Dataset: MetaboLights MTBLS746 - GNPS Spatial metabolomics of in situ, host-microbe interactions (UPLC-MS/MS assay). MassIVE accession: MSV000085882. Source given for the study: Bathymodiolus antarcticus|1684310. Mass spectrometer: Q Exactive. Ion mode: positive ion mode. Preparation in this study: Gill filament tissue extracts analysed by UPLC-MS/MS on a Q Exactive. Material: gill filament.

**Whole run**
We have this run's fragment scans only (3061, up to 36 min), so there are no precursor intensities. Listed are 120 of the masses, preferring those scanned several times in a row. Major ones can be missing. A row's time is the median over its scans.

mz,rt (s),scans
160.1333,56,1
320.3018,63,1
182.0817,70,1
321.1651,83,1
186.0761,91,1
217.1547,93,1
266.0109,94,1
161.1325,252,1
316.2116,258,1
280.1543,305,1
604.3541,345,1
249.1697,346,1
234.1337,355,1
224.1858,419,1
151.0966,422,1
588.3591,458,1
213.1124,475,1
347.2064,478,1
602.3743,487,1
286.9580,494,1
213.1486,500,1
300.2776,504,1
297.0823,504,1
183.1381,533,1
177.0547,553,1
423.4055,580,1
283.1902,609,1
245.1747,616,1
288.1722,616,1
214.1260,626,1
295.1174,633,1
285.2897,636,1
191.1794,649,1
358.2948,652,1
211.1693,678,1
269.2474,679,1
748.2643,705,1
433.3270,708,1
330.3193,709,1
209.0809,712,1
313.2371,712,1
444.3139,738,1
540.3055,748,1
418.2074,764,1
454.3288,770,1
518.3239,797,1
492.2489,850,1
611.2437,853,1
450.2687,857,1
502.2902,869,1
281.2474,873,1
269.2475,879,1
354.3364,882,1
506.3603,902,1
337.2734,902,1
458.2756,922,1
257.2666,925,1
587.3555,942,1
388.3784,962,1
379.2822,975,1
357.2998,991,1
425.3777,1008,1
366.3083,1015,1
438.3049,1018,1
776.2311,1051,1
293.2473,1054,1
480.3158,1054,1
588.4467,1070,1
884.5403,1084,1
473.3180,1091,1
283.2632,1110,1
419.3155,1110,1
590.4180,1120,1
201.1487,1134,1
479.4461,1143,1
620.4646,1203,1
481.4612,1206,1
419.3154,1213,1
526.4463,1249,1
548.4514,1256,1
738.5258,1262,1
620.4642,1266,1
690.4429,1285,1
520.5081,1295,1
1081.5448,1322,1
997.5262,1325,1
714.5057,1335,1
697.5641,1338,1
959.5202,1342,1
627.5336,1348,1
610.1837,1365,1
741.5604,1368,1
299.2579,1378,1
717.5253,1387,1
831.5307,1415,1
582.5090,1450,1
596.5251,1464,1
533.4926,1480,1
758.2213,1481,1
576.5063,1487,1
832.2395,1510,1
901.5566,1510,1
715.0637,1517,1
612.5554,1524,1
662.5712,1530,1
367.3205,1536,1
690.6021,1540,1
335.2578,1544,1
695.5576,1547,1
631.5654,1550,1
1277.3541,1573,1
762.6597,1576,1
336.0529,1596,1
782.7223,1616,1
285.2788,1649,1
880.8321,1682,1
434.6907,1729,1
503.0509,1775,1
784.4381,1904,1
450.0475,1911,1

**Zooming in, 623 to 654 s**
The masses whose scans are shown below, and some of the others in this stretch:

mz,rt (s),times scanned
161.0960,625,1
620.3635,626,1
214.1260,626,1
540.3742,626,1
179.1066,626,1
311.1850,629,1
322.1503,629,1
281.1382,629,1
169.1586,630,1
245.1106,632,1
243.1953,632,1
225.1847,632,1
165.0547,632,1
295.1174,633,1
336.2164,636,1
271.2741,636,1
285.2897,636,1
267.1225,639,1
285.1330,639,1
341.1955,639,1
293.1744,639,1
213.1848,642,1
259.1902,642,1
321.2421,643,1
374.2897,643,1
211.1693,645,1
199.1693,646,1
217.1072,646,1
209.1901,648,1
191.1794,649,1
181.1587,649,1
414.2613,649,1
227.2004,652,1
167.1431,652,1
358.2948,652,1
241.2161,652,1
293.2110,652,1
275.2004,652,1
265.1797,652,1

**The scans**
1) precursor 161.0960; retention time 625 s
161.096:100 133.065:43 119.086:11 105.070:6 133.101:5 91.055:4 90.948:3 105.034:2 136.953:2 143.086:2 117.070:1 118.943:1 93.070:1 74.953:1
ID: The ion is C11H13O+. Estimated probability 1.00.
Peak assignments: 91.055 C7H7+ loss of C4H6O | 105.034 C7H5O+ loss of C4H8 | 105.070 C8H9+ loss of C3H4O | 119.086 C9H11+ loss of C2H2O | 133.065 C9H9O+ loss of C2H4 | 133.101 C10H13+ loss of CO | 143.086 C11H11+ loss of H2O | 161.096 C11H13O+ (precursor)

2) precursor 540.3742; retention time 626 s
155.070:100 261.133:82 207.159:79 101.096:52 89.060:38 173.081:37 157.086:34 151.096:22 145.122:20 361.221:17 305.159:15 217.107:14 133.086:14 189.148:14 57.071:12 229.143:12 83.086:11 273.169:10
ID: C26H54NO10+; most likely C26H50O10 as [M+NH4]+. No structure assigned. Estimated probability 1.00.
Candidates for C26H50O10 [M+NH4]+, with the chance of each: bis[2-[2-(2-butoxyethoxy)ethoxy]ethyl] hexanedioate, CCCCOCCOCCOCCOC(=O)CCCCC(=O)OCCOCCOCCOCCCC: 0.47 | other: 0.53
Peak assignments: 57.071 C4H9+ | 83.086 C6H11+ | 89.060 C4H9O2+ | 101.096 C6H13O+ | 133.086 C6H13O3+ | 145.122 C8H17O2+ | 151.096 C6H15O4+ | 155.070 C8H11O3+ | 157.086 C8H13O3+ | 173.081 C8H13O4+ | 189.148 C10H21O3+ | 207.159 C10H23O4+ | 217.107 C10H17O5+ | 229.143 C12H21O4+ | 261.133 C12H21O6+ | 273.169 C14H25O5+

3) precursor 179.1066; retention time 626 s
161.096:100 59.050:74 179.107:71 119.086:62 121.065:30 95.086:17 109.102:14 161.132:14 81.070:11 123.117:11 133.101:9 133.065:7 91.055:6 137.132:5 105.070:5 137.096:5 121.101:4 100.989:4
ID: The ion is C11H15O2+. Estimated probability 1.00.
Peak assignments: 59.050 C3H7O+ | 81.070 C6H9+ loss of C5H6O2 | 91.055 C7H7+ loss of C4H8O2 | 95.086 C7H11+ loss of C4H4O2 | 105.070 C8H9+ loss of C3H6O2 | 109.102 C8H13+ loss of C3H2O2 | 119.086 C9H11+ loss of C2H4O2 | 121.065 C8H9O+ loss of C3H6O | 121.101 C9H13+ loss of C2H2O2 | 123.117 C9H15+ loss of C2O2 | 133.065 C9H9O+ loss of C2H6O | 133.101 C10H13+ loss of CH2O2 | 137.096 C9H13O+ loss of C2H2O | 161.096 C11H13O+ loss of H2O | 179.107 C11H15O2+ (precursor)

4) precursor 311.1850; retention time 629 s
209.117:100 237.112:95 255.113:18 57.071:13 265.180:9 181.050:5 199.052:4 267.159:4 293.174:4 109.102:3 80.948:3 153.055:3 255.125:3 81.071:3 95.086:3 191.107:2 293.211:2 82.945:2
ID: The ion is C17H27O5+. Estimated probability 0.99.
Peak assignments: 57.071 C4H9+ | 181.050 C9H9O4+ | 209.117 C12H17O3+ | 237.112 C13H17O4+ loss of C4H10O

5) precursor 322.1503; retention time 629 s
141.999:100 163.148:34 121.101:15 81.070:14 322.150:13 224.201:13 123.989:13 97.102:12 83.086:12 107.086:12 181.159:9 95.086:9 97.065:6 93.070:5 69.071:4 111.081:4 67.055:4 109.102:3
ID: Ion formula probably C13H24NO8+. The call may need more than this one scan. Estimated probability 0.66.
Candidates for C13H24NO8 [M]+, with the chance of each: C[N+](C)(C)CCOCCOC(=O)CC(O)(CC(=O)O)C(=O)O (in silico): 0.14 | other: 0.86
Peak assignments: 81.070 C6H9+ | 83.086 C6H11+ | 93.070 C7H9+ | 95.086 C7H11+ | 97.065 C6H9O+ | 97.102 C7H13+ | 107.086 C8H11+ | 121.101 C9H13+ | 123.989 CH2NO6+ | 163.148 C12H19+ | 181.159 C12H21O+ | 322.150 C13H24NO8+ (precursor)

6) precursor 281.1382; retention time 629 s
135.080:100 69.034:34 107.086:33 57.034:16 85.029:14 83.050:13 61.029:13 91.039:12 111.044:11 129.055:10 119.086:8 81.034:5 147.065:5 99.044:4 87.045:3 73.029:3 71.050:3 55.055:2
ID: The ion is C15H21O5+. Estimated probability 1.00.
Candidates for C15H22O6 [M+H-H2O]+, with the chance of each: Cc1ccc(C2OC(CO)C(O)C(C(O)CO)O2)cc1C: 0.27 | Cc1ccc(C2OCC(O)C(C(O)C(O)CO)O2)cc1C: 0.09 | Cc1ccc(C2OCC(O)C(C(O)C(O)CO)O2)c(C)c1: 0.07 | other: 0.57
Peak assignments: 57.034 C3H5O+ | 61.029 C2H5O2+ | 69.034 C4H5O+ | 81.034 C5H5O+ | 83.050 C5H7O+ | 85.029 C4H5O2+ | 91.039 C3H7O3+ | 99.044 C5H7O2+ | 107.086 C8H11+ | 111.044 C6H7O2+ | 119.086 C9H11+ | 129.055 C6H9O3+ | 135.080 C9H11O+ | 147.065 C6H11O4+

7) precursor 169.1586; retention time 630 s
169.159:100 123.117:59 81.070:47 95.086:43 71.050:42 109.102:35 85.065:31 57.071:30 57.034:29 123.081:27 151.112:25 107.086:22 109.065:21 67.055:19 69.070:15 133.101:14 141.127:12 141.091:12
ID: C11H21O+; most likely C11H20O as [M+H]+. No structure assigned. Estimated probability 0.87.
Candidates for C11H20O [M+H]+, with the chance of each: 4,8-Dimethylnona-3,7-dien-2-ol, CC(C)=CCCC(C)=CC(C)O: 0.09 | 5,7-dimethylnon-5-en-2-one, CCC(C)C=C(C)CCC(C)=O: 0.07 | 6,8-dimethylnon-5-en-2-one, CC(=O)CCC=C(C)CC(C)C: 0.06 | 5-methyldec-5-en-2-one, CCCCC=C(C)CCC(C)=O: 0.06 | other: 0.72
Peak assignments: 57.034 C3H5O+ | 57.071 C4H9+ | 67.055 C5H7+ | 69.070 C5H9+ | 71.050 C4H7O+ loss of C7H14 | 81.070 C6H9+ loss of C5H12O | 85.065 C5H9O+ loss of C6H12 | 95.086 C7H11+ loss of C4H10O | 107.086 C8H11+ | 109.102 C8H13+ loss of C3H8O | 123.117 C9H15+ loss of C2H6O | 141.127 C9H17O+ loss of C2H4 | 169.159 C11H21O+ (precursor)

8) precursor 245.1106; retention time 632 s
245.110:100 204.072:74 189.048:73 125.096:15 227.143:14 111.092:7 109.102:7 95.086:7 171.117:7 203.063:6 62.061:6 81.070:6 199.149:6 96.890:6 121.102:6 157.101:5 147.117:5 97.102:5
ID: Ion formula probably C14H17N2S+. Estimated probability 0.55.
Peak assignments: 81.070 C6H9+ | 95.086 C7H11+ | 97.102 C7H13+ | 109.102 C8H13+ | 111.092 C6H11N2+ | 121.102 C9H13+ | 147.117 C11H15+ loss of C3H2N2S | 157.101 C12H13+ loss of C2H4N2S | 171.117 C13H15+ loss of CH2N2S | 189.048 C10H9N2S+ loss of C4H8 | 203.063 C11H11N2S+ loss of C3H6 | 204.072 C11H12N2S+• | 245.110 C14H17N2S+ (precursor)

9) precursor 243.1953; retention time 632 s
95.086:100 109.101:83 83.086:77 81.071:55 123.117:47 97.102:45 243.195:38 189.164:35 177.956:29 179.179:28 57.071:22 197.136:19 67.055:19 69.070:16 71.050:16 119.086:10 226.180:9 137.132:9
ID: C14H27O3+; most likely C14H26O3 as [M+H]+. No structure assigned. Estimated probability 0.90.
Candidates for C14H26O3 [M+H]+, with the chance of each: 13-keto myristic acid, CC(=O)CCCCCCCCCCCC(=O)O: 0.12 | other: 0.88
Peak assignments: 57.071 C4H9+ | 67.055 C5H7+ | 69.070 C5H9+ | 71.050 C4H7O+ | 81.071 C6H9+ | 83.086 C6H11+ | 95.086 C7H11+ | 97.102 C7H13+ | 109.101 C8H13+ | 119.086 C9H11+ | 123.117 C9H15+ | 137.132 C10H17+ | 179.179 C13H23+ loss of CH2O2 + H2O | 189.164 C14H21+ loss of 3 H2O | 243.195 C14H27O3+ (precursor)

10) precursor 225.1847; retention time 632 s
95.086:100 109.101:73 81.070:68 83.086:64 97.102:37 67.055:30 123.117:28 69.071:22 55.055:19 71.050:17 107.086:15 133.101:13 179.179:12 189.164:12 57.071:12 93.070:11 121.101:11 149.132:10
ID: Elutes with scan 9, and the two masses fit one molecule, C14H26O3, as [M+H]+ there and [M+H-H2O]+ here. That would make the ion C14H25O2+.
Peak assignments: 55.055 C4H7+ | 57.071 C4H9+ | 67.055 C5H7+ | 69.071 C5H9+ | 71.050 C4H7O+ | 81.070 C6H9+ | 83.086 C6H11+ | 93.070 C7H9+ | 95.086 C7H11+ | 97.102 C7H13+ | 107.086 C8H11+ | 109.101 C8H13+ | 121.101 C9H13+ | 123.117 C9H15+ | 149.132 C11H17+ loss of C3H8O2

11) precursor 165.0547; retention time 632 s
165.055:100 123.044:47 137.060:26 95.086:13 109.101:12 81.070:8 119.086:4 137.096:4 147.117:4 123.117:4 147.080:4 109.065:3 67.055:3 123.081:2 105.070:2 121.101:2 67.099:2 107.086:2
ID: Ion formula probably C9H9O3+. Possibly formed in the source. Estimated probability 0.83.
Peak assignments: 67.055 C5H7+ loss of C4H2O3 | 81.070 C6H9+ loss of C3O3 | 109.065 C7H9O+ loss of C2O2 | 123.044 C7H7O2+ loss of C2H2O | 137.060 C8H9O2+ loss of CO | 165.055 C9H9O3+ (precursor)

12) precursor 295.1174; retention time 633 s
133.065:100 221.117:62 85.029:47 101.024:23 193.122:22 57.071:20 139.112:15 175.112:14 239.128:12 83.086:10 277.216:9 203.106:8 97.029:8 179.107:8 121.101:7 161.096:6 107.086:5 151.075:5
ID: The ion is C15H19O6+. Estimated probability 0.99.
Peak assignments: 57.071 C4H9+ | 83.086 C6H11+ | 85.029 C4H5O2+ | 97.029 C5H5O2+ | 101.024 C4H5O3+ | 107.086 C8H11+ | 121.101 C9H13+ | 133.065 C9H9O+ | 139.112 C9H15O+ | 151.075 C9H11O2+ | 161.096 C11H13O+ | 175.112 C12H15O+ | 179.107 C11H15O2+ | 193.122 C12H17O2+ | 203.106 C13H15O2+ loss of C2H4O4 | 221.117 C13H17O3+ loss of C2H2O3 | 239.128 C13H19O4+ loss of C2O2

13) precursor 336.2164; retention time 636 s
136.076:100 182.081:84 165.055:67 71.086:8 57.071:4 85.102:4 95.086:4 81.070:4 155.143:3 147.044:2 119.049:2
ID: Putatively C10:0 N-Acyl Tyrosine (C19H29NO4, [M+H]+): CCCCCCCCCC(=O)NC(Cc1ccc(O)cc1)C(=O)O.
Peak assignments: 57.071 C4H9+ from *CCCC | 71.086 C5H11+ from *CCCCC | 81.070 C6H9+ | 85.102 C6H13+ from *CCCCCC | 95.086 C7H11+ | 119.049 C8H7O+ | 136.076 C8H10NO+ tyrosine immonium | 147.044 C9H7O2+ | 155.143 C10H19O+ from *C(=O)CCCCCCCCC | 165.055 C9H9O3+ from *C(Cc1ccc(O)cc1)C(=O)O | 182.081 C9H12NO3+ from *NC(Cc1ccc(O)cc1)C(=O)O

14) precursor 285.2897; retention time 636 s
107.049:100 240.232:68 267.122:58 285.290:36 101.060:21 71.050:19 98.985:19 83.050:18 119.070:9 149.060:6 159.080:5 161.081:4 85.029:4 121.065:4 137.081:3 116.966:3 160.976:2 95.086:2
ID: Ion formula probably C17H37N2O+.

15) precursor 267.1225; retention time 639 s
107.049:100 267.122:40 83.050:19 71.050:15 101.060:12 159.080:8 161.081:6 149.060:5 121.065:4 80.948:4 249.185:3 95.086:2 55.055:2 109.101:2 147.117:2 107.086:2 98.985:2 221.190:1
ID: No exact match. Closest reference: Phomopsolid B, CC=C(C)C(=O)OC1C=CC(=O)OC1C=CC(O)C(C)O ([M+H-H2O]+ 279.1227), shifted by -12.0000 (-C). Ion formula C14H19O5+. The link is tentative.
Peak assignments: 55.055 C4H7+ | 71.050 C4H7O+ | 83.050 C5H7O+ | 101.060 C5H9O2+ | 107.049 C7H7O+ | 121.065 C8H9O+ | 149.060 C9H9O2+ | 267.122 C14H19O5+ (precursor)

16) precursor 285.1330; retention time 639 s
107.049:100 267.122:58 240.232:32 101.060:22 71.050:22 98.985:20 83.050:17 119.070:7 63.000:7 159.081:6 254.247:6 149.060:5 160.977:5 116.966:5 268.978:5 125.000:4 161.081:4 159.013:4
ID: C14H21O6+; most likely C14H20O6 as [M+H]+. No structure assigned. Estimated probability 0.95.
Candidates for C14H20O6 [M+H]+, with the chance of each: O=C(CCc1ccc(O)cc1)OCC(CO)(CO)CO (in silico): 0.18 | other: 0.82
Peak assignments: 71.050 C4H7O+ | 83.050 C5H7O+ | 101.060 C5H9O2+ | 107.049 C7H7O+ | 119.070 C5H11O3+ | 149.060 C9H9O2+ | 159.081 C11H11O+ | 161.081 C7H13O4+

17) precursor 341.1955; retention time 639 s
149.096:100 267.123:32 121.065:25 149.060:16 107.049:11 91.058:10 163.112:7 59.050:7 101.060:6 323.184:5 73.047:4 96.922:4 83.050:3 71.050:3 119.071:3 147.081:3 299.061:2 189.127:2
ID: Ion formula probably C18H29O6+. Estimated probability 0.83.
Peak assignments: 59.050 C3H7O+ | 101.060 C5H9O2+ | 107.049 C7H7O+ | 121.065 C8H9O+ | 149.060 C9H9O2+ | 149.096 C10H13O+ | 163.112 C11H15O+ | 267.123 C14H19O5+ loss of C4H10O

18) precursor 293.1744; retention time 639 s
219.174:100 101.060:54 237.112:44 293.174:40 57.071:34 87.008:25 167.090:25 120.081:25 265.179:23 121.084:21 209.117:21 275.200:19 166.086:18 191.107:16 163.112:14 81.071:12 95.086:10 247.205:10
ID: Precursor loses CO to 265.179, C4H8 to 237.112, C2H2O3 to 219.174. Low-mass fragments fit 120.081 C8H10N+, 101.060 C5H9O2+, 95.086 C7H11+, 87.008 C3H3O3+, 81.071 C6H9+. Often a marker: 120.081 (phenylalanine immonium); isomers are possible. No formula scored well. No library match.

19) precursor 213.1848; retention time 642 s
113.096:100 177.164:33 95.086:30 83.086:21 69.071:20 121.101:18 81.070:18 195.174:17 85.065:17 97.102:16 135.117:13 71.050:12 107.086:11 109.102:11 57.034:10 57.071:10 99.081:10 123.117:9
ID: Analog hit: 12-Hydroxy lauric acid | O=C(O)CCCCCCCCCCCO | [M+H-H2O]+ | delta +14.0157 | +CH2. Ion formula C13H25O2+. Likely change: one more CH2 (methylated form or homolog). Treat the relationship as a lead only.
Peak assignments: 57.034 C3H5O+ | 57.071 C4H9+ | 69.071 C5H9+ | 71.050 C4H7O+ | 81.070 C6H9+ | 83.086 C6H11+ | 85.065 C5H9O+ | 95.086 C7H11+ | 97.102 C7H13+ | 99.081 C6H11O+ | 107.086 C8H11+ | 109.102 C8H13+ | 113.096 C7H13O+ | 123.117 C9H15+ loss of C4H10O2 | 135.117 C10H15+ | 177.164 C13H21+ loss of 2 H2O | 195.174 C13H23O+ loss of H2O

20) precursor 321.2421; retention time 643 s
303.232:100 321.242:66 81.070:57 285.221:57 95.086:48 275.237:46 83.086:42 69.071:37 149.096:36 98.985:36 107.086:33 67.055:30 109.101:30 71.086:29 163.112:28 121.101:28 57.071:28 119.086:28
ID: The ion is C20H33O3+. Estimated probability 1.00.
Peak assignments: 57.071 C4H9+ | 67.055 C5H7+ | 69.071 C5H9+ | 71.086 C5H11+ | 81.070 C6H9+ | 83.086 C6H11+ | 95.086 C7H11+ | 107.086 C8H11+ | 109.101 C8H13+ | 119.086 C9H11+ | 121.101 C9H13+ | 149.096 C10H13O+ | 163.112 C11H15O+ | 275.237 C19H31O+ loss of CH2O2 | 285.221 C20H29O+ loss of 2 H2O | 321.242 C20H33O3+ (precursor)

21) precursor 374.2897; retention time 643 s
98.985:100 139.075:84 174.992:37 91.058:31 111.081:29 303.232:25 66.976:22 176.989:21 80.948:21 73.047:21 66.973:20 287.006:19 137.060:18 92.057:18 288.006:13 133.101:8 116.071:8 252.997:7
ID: Low-mass fragments fit 133.101 C10H13+, 116.071 C5H10NO2+, 111.081 C7H11O+. No formula scored well. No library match.

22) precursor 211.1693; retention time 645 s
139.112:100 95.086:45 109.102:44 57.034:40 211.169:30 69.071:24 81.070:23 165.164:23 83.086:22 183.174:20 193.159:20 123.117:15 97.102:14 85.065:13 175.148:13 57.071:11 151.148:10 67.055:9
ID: The ion is C13H23O2+. Estimated probability 1.00.
Peak assignments: 57.034 C3H5O+ | 57.071 C4H9+ | 67.055 C5H7+ | 69.071 C5H9+ | 81.070 C6H9+ | 83.086 C6H11+ | 85.065 C5H9O+ | 95.086 C7H11+ | 97.102 C7H13+ | 109.102 C8H13+ | 123.117 C9H15+ loss of C4H8O2 | 139.112 C9H15O+ loss of C4H8O | 151.148 C11H19+ loss of C2H4O2 | 165.164 C12H21+ loss of CH2O2 | 175.148 C13H19+ loss of 2 H2O | 183.174 C12H23O+ loss of CO | 193.159 C13H21O+ loss of H2O | 211.169 C13H23O2+ (precursor)

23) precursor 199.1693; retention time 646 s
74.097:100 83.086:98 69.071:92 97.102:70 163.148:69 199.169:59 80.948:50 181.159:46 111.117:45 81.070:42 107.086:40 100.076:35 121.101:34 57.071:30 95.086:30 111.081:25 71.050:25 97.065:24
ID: The ion is C12H23O2+. Estimated probability 1.00.
Peak assignments: 57.071 C4H9+ | 69.071 C5H9+ | 71.050 C4H7O+ | 81.070 C6H9+ | 83.086 C6H11+ | 95.086 C7H11+ | 97.065 C6H9O+ | 97.102 C7H13+ | 107.086 C8H11+ | 111.081 C7H11O+ loss of C5H12O | 111.117 C8H15+ loss of C4H8O2 | 121.101 C9H13+ | 163.148 C12H19+ loss of 2 H2O | 181.159 C12H21O+ loss of H2O | 199.169 C12H23O2+ (precursor)

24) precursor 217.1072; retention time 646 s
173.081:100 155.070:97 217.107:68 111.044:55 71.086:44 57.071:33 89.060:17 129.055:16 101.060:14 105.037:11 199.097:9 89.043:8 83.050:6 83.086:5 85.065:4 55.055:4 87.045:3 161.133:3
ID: The ion is C10H17O5+. Estimated probability 0.99.
Peak assignments: 57.071 C4H9+ | 71.086 C5H11+ | 83.050 C5H7O+ | 83.086 C6H11+ | 85.065 C5H9O+ | 89.060 C4H9O2+ | 101.060 C5H9O2+ | 111.044 C6H7O2+ | 129.055 C6H9O3+ loss of C4H8O2 | 155.070 C8H11O3+ loss of C2H6O2 | 173.081 C8H13O4+ loss of C2H4O | 199.097 C10H15O4+ loss of H2O | 217.107 C10H17O5+ (precursor)

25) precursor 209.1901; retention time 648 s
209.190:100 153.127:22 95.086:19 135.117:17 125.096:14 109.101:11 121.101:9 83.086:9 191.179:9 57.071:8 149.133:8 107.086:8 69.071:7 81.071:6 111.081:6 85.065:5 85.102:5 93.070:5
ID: The ion is C14H25O+. Estimated probability 1.00.
Peak assignments: 57.071 C4H9+ | 69.071 C5H9+ | 81.071 C6H9+ | 83.086 C6H11+ | 85.065 C5H9O+ | 85.102 C6H13+ | 93.070 C7H9+ | 95.086 C7H11+ | 107.086 C8H11+ | 109.101 C8H13+ | 111.081 C7H11O+ loss of C7H14 | 121.101 C9H13+ loss of C5H12O | 125.096 C8H13O+ loss of C6H12 | 135.117 C10H15+ loss of C4H10O | 149.133 C11H17+ loss of C3H8O | 153.127 C10H17O+ loss of C4H8 | 191.179 C14H23+ loss of H2O | 209.190 C14H25O+ (precursor)

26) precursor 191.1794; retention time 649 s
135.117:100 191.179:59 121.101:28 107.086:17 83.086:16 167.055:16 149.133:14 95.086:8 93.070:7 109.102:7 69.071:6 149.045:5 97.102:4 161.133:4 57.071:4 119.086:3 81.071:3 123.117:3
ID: The ion is C14H23+. Estimated probability 1.00.
Candidates for C14H24O [M+H-H2O]+, with the chance of each: CC(C)=CC1(O)C2(C)CCC(C2)C1(C)C: 0.04 | 2-methyl-4-(2,6,6-trimethylcyclohexen-1-yl)but-3-en-2-ol, CC1=C(C=CC(C)(C)O)C(C)(C)CCC1: 0.04 | 1,2,3,3,5,6-hexamethylbicyclo[2.2.2]oct-5-en-2-ol, CC1=C(C)C2(C)CCC1C(C)(C)C2(C)O: 0.03 | other: 0.89
Peak assignments: 69.071 C5H9+ | 83.086 C6H11+ | 93.070 C7H9+ loss of C7H14 | 95.086 C7H11+ loss of C7H12 | 97.102 C7H13+ loss of C7H10 | 107.086 C8H11+ loss of C6H12 | 109.102 C8H13+ loss of C6H10 | 121.101 C9H13+ loss of C5H10 | 135.117 C10H15+ loss of C4H8 | 149.133 C11H17+ loss of C3H6 | 191.179 C14H23+ (precursor)

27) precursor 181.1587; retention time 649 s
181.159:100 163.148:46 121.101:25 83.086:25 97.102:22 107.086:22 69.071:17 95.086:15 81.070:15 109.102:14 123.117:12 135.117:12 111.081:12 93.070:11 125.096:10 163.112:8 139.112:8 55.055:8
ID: The ion is C12H21O+. Estimated probability 1.00.
Peak assignments: 55.055 C4H7+ | 69.071 C5H9+ | 81.070 C6H9+ | 83.086 C6H11+ loss of C6H10O | 93.070 C7H9+ loss of C5H12O | 95.086 C7H11+ loss of C5H10O | 97.102 C7H13+ loss of C5H8O | 107.086 C8H11+ loss of C4H10O | 109.102 C8H13+ loss of C4H8O | 111.081 C7H11O+ loss of C5H10 | 121.101 C9H13+ loss of C3H8O | 123.117 C9H15+ loss of C3H6O | 125.096 C8H13O+ loss of C4H8 | 135.117 C10H15+ loss of C2H6O | 139.112 C9H15O+ loss of C3H6 | 163.148 C12H19+ loss of H2O | 181.159 C12H21O+ (precursor)

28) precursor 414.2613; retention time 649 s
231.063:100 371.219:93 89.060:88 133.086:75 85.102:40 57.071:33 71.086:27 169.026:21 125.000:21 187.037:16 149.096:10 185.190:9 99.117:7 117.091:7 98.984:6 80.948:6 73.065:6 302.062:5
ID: Ion formula probably C18H41NO7P+. Estimated probability 0.83.
Peak assignments: 57.071 C4H9+ | 71.086 C5H11+ | 73.065 C4H9O+ | 85.102 C6H13+ | 89.060 C4H9O2+ | 98.984 H4O4P+ | 99.117 C7H15+ | 117.091 C6H13O2+ | 125.000 C2H6O4P+ | 133.086 C6H13O3+ | 149.096 C10H13O+ | 169.026 C4H10O5P+ | 185.190 C12H25O+ | 187.037 C4H12O6P+ | 231.063 C6H16O7P+ | 371.219 C16H36O7P+ loss of C2H5N

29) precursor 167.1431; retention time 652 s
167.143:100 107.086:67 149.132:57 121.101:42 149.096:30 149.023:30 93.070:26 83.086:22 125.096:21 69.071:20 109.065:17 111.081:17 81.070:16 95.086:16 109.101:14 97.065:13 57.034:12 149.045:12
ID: The ion is C11H19O+. Estimated probability 1.00.
Peak assignments: 57.034 C3H5O+ | 69.071 C5H9+ loss of C6H10O | 81.070 C6H9+ loss of C5H10O | 83.086 C6H11+ loss of C5H8O | 93.070 C7H9+ loss of C4H10O | 95.086 C7H11+ loss of C4H8O | 97.065 C6H9O+ loss of C5H10 | 107.086 C8H11+ loss of C3H8O | 109.065 C7H9O+ loss of C4H10 | 109.101 C8H13+ loss of C3H6O | 111.081 C7H11O+ loss of C4H8 | 121.101 C9H13+ loss of C2H6O | 125.096 C8H13O+ loss of C3H6 | 149.132 C11H17+ loss of H2O | 167.143 C11H19O+ (precursor)

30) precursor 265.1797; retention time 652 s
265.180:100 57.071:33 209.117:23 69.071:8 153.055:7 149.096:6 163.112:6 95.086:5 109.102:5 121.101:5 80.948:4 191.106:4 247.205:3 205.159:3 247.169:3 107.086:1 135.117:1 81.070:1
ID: C16H25O3+; most likely C16H24O3 as [M+H]+. No structure assigned. Estimated probability 0.87.
Peak assignments: 57.071 C4H9+ | 69.071 C5H9+ | 81.070 C6H9+ | 95.086 C7H11+ | 107.086 C8H11+ | 109.102 C8H13+ | 121.101 C9H13+ | 135.117 C10H15+ | 149.096 C10H13O+ | 153.055 C8H9O3+ | 163.112 C11H15O+ | 191.106 C12H15O2+ loss of C4H10O | 205.159 C14H21O+ loss of C2H4O2 | 209.117 C12H17O3+ loss of C4H8 | 265.180 C16H25O3+ (precursor)

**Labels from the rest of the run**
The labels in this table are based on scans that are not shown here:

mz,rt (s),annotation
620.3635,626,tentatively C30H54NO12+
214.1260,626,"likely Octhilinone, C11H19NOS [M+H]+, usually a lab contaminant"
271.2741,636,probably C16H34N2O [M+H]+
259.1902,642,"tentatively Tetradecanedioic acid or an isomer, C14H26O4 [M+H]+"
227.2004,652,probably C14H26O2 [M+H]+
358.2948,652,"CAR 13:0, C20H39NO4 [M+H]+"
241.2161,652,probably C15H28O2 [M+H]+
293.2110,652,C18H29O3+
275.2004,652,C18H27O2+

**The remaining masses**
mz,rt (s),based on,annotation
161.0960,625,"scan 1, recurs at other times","C11H13O+ (perhaps background, or a peak's tail)"
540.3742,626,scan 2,probably C26H50O10 [M+NH4]+
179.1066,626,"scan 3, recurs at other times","C11H15O2+ (perhaps background, or a peak's tail)"
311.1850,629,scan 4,C17H27O5+
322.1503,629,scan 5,tentatively C13H24NO8+
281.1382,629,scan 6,C15H21O5+
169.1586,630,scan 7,probably C11H20O [M+H]+
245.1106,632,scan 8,tentatively C14H17N2S+
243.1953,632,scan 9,probably C14H26O3 [M+H]+
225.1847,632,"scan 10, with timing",probably [M+H-H2O]+ of the molecule that gives 243.1953 (C14H26O3)
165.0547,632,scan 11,tentatively C9H9O3+
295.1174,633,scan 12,C15H19O6+
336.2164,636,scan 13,"putatively C10:0 N-Acyl Tyrosine, C19H29NO4 [M+H]+"
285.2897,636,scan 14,tentatively C17H37N2O+
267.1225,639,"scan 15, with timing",probably [M+H-H2O]+ of the molecule that gives 285.1330 (C14H20O6)
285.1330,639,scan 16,probably C14H20O6 [M+H]+
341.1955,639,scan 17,tentatively C18H29O6+
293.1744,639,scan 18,not assigned
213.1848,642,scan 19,C13H25O2+
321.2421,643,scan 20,C20H33O3+
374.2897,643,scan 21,not assigned
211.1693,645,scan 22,C13H23O2+
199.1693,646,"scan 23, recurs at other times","C12H23O2+ (perhaps background, or a peak's tail)"
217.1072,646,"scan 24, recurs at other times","C10H17O5+ (perhaps background, or a peak's tail)"
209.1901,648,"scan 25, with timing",probably [M+H-H2O]+ of the molecule that gives 227.2004 (C14H26O2)
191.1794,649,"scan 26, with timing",probably [M+H-2H2O]+ of the molecule that gives 227.2004 (C14H26O2)
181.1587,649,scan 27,C12H21O+
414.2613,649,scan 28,tentatively C18H41NO7P+
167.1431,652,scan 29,C11H19O+
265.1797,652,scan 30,probably C16H24O3 [M+H]+

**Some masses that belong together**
- At 632 s, 2 masses probably come from one molecule, C14H26O3: 243.1953 [M+H]+ and 225.1847 [M+H-H2O]+.
- At 639 s, 2 masses probably come from one molecule, C14H20O6: 285.1330 [M+H]+ and 267.1225 [M+H-H2O]+.
- At 652 s, 3 masses probably come from one molecule, C14H26O2: 227.2004 [M+H]+, 209.1901 [M+H-H2O]+ and 191.1794 [M+H-2H2O]+.